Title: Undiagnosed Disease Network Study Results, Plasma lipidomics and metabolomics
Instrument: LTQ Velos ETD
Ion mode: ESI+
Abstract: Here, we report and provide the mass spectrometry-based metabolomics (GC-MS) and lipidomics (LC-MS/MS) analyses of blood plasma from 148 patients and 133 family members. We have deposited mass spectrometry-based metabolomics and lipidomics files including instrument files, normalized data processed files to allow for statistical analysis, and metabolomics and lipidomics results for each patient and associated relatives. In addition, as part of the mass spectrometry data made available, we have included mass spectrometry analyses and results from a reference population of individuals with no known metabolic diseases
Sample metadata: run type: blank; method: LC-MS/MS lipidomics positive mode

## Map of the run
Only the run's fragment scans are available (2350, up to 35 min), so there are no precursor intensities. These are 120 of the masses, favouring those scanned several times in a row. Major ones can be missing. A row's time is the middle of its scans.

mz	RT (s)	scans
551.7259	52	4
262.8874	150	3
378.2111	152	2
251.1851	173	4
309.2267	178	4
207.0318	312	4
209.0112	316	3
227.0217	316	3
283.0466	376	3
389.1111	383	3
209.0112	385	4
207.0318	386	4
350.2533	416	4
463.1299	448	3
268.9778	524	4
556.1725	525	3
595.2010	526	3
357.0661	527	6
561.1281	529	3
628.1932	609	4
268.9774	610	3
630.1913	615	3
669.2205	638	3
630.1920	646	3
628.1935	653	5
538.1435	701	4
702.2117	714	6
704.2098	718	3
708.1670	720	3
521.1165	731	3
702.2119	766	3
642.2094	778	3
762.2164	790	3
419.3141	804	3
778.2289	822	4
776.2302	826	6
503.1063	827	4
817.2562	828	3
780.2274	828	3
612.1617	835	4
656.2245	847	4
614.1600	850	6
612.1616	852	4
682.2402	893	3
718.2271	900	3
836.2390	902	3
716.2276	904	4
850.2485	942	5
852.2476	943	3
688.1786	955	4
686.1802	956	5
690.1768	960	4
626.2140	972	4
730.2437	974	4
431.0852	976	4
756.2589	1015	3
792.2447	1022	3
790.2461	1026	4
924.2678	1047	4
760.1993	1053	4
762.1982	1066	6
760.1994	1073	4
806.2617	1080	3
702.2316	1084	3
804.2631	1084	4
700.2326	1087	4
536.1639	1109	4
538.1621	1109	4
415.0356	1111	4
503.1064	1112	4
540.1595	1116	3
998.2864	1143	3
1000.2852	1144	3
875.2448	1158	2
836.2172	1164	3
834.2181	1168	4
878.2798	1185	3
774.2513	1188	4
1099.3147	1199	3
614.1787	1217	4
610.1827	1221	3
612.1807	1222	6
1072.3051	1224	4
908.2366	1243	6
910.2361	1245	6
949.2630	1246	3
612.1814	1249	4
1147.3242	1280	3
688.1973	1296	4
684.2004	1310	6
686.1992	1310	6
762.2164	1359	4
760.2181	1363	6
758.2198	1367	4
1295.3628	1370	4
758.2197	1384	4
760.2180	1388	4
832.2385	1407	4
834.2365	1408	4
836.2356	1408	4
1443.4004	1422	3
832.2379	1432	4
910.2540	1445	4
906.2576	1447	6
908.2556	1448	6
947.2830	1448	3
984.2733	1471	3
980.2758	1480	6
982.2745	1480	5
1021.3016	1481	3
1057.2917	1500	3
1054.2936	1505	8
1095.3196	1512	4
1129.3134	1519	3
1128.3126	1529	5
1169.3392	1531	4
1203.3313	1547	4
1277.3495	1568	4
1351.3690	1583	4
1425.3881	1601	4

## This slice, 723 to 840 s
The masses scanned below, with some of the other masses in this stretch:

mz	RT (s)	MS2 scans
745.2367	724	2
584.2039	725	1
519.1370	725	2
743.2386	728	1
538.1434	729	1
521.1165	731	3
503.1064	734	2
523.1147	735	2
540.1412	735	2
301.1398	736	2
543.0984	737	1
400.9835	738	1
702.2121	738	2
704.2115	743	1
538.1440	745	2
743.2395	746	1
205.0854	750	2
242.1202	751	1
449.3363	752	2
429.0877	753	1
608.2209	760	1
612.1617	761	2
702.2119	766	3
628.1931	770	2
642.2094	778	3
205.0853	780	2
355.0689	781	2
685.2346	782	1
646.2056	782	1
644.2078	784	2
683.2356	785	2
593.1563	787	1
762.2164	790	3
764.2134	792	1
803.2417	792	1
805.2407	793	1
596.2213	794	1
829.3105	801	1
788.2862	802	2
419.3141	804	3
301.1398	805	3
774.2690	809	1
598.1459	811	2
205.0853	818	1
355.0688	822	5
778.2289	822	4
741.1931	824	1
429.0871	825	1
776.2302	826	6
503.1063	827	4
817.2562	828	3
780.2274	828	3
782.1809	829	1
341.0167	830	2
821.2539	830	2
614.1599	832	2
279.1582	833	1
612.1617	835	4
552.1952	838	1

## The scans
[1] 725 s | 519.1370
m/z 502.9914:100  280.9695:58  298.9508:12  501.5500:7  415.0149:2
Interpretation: Reads as siloxane background ion. A better scan would help confirm this. (p = 0.93)

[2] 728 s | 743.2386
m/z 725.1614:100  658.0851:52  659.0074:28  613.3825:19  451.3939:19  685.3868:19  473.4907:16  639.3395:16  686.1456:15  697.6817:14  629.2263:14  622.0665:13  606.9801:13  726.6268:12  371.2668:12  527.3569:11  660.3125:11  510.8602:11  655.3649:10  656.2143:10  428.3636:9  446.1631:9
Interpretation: Best ion formula, uncertain: C33H43O19+. Much of the strong signal is not assigned to this ion.

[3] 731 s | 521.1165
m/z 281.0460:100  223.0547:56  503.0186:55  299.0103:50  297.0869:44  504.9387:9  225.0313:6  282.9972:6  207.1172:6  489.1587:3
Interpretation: Reads as siloxane background ion. A better scan would help confirm this. (p = 0.93)

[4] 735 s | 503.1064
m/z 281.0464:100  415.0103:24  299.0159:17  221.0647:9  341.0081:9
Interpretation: Reads as siloxane background ion. A better scan would help confirm this. (p = 0.93)

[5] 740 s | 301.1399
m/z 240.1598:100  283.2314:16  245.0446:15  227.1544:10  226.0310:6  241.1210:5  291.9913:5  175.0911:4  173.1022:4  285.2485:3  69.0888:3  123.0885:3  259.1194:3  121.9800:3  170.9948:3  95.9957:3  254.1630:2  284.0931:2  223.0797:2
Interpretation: Best ion formula, uncertain: C16H22NaO4+. A better scan would help confirm this.

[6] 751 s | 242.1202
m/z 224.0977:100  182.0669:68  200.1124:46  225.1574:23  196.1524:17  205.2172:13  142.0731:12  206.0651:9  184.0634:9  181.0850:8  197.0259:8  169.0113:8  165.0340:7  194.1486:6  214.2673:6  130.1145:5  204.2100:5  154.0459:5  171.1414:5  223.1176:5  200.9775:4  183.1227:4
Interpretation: Best ion formula, uncertain: C12H20NO2S+. A better scan would help confirm this. Much of the strong signal is not assigned to this ion.

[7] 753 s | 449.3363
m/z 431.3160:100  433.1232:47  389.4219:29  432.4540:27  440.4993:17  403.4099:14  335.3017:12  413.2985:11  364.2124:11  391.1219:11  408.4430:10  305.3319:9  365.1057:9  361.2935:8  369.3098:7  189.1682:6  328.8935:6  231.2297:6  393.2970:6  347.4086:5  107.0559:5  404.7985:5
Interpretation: Best ion formula, uncertain: C26H45N2O4+. A better scan would help confirm this. Much of the strong signal is not assigned to this ion.

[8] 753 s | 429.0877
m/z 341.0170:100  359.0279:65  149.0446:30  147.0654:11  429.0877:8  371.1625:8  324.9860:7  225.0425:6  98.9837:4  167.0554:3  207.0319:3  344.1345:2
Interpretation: Reads as siloxane background ion. (p = 0.95)

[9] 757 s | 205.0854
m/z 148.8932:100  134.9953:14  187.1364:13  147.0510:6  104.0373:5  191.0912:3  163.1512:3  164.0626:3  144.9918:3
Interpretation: Best ion formula, uncertain: C12H13O3+. A better scan would help confirm this. Much of the strong signal is not assigned to this ion.

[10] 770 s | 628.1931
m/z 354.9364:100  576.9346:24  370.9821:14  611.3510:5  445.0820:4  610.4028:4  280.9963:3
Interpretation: Reads as siloxane background ion. A better scan would help confirm this. (p = 0.93)

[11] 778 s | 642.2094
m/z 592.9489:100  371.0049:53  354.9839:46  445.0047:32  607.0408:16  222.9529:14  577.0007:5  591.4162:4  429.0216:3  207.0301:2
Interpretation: Reads as siloxane background ion. A better scan would help confirm this. (p = 0.93)

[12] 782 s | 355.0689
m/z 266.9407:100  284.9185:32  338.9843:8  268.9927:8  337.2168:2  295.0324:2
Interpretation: Reads as siloxane background ion. A better scan would help confirm this. (p = 0.93)

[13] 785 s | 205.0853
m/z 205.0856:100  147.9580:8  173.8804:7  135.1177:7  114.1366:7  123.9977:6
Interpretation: Best ion formula, uncertain: C12H13O3+. A better scan would help confirm this.

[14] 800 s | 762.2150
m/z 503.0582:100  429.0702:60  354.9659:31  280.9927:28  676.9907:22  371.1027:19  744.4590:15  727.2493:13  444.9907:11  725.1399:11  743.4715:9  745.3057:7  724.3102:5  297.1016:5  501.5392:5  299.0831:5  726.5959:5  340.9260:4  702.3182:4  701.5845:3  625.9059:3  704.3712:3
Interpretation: Reads as siloxane background ion. A better scan would help confirm this. (p = 0.93)

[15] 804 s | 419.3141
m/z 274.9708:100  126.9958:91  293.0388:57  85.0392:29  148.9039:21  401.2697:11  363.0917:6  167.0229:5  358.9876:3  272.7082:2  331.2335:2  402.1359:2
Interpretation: Composition C26H43O4+; not identified further. A better scan would help confirm this. Much of the strong signal is not assigned to this ion.

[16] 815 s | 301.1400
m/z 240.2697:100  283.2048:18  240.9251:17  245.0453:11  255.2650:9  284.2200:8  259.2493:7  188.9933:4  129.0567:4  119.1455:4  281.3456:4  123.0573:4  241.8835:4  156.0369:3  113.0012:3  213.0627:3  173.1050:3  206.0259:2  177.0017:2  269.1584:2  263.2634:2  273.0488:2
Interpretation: Best ion formula, uncertain: C16H22NaO4+. A better scan would help confirm this.

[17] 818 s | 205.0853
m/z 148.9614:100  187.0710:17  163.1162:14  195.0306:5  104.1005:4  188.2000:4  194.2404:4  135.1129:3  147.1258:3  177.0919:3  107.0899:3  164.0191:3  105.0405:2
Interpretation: Best ion formula, uncertain: C12H13O3+. A better scan would help confirm this. Much of the strong signal is not assigned to this ion.

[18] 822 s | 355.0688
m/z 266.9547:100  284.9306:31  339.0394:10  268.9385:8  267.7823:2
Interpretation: Reads as inorganic or metal-containing ion. (p = 0.80)

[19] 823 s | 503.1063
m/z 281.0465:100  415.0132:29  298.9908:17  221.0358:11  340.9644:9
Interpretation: Reads as siloxane background ion. A better scan would help confirm this. (p = 0.93)

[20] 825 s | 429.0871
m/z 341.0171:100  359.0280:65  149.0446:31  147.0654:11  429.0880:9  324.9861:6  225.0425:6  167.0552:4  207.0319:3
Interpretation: Reads as siloxane background ion. (p = 0.95)

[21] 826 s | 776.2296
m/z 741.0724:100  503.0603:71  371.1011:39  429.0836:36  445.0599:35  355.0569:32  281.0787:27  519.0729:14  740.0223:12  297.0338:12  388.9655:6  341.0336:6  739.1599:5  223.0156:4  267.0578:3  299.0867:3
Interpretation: Reads as siloxane background ion. A better scan would help confirm this. (p = 0.93)

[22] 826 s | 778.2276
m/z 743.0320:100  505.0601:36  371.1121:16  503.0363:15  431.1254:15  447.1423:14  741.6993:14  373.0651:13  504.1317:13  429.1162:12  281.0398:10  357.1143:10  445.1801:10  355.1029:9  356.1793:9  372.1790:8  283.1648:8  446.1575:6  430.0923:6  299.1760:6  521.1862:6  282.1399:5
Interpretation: Reads as siloxane background ion. A better scan would help confirm this. (p = 0.93)

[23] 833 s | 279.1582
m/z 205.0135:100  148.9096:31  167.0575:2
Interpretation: Best ion formula, uncertain: C16H23O4+. A better scan would help confirm this. Much of the strong signal is not assigned to this ion.

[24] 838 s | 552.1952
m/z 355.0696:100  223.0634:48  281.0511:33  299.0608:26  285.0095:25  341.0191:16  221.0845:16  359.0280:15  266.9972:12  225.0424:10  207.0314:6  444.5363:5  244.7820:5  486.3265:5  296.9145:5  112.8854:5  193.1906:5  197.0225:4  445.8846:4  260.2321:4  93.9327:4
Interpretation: No confident formula. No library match. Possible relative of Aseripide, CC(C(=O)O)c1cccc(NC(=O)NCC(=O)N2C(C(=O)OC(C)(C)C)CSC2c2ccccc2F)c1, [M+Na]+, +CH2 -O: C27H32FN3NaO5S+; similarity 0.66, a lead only.

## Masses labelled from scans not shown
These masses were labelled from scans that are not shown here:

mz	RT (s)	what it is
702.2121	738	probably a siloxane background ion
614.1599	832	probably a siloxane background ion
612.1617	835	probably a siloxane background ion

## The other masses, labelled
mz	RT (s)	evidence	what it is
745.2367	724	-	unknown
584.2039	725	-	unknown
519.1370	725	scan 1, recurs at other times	probably a siloxane background ion (perhaps background, or a peak's tail)
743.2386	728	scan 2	tentatively C33H43O19+ (the spectrum may be mixed)
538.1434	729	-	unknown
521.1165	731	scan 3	probably a siloxane background ion
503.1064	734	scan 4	probably a siloxane background ion
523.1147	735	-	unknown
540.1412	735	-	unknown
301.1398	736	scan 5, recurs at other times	tentatively C16H22NaO4+ (perhaps background, or a peak's tail)
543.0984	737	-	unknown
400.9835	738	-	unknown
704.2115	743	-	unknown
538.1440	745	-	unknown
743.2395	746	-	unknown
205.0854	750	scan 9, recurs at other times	tentatively C12H13O3+ (the spectrum may be mixed) (perhaps background, or a peak's tail)
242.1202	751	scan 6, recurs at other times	tentatively C12H20NO2S+ (the spectrum may be mixed) (perhaps background, or a peak's tail)
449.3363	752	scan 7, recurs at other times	tentatively C26H45N2O4+ (the spectrum may be mixed) (perhaps background, or a peak's tail)
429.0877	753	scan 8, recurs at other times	probably a siloxane background ion (perhaps background, or a peak's tail)
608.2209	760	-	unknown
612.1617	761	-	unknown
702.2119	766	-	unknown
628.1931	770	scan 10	probably a siloxane background ion
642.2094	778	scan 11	probably a siloxane background ion
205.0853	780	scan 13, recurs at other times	tentatively C12H13O3+ (perhaps background, or a peak's tail)
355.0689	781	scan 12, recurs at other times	probably a siloxane background ion (perhaps background, or a peak's tail)
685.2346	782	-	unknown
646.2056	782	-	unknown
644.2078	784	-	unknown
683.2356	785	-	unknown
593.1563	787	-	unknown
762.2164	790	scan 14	probably a siloxane background ion
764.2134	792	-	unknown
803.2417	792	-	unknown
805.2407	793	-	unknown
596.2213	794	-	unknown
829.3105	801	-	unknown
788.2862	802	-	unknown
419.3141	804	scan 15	probably C26H43O4+ (the spectrum may be mixed)
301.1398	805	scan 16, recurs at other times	tentatively C16H22NaO4+ (perhaps background, or a peak's tail)
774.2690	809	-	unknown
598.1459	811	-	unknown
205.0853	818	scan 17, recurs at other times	tentatively C12H13O3+ (the spectrum may be mixed) (perhaps background, or a peak's tail)
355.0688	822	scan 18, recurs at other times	probably an inorganic or metal-containing ion (perhaps background, or a peak's tail)
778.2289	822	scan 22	probably a siloxane background ion
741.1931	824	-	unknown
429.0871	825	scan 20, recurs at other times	probably a siloxane background ion (perhaps background, or a peak's tail)
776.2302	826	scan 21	probably a siloxane background ion
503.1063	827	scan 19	probably a siloxane background ion
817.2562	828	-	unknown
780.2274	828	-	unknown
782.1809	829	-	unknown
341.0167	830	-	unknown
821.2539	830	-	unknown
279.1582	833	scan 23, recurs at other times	tentatively C16H23O4+ (the spectrum may be mixed) (perhaps background, or a peak's tail)
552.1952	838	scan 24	unknown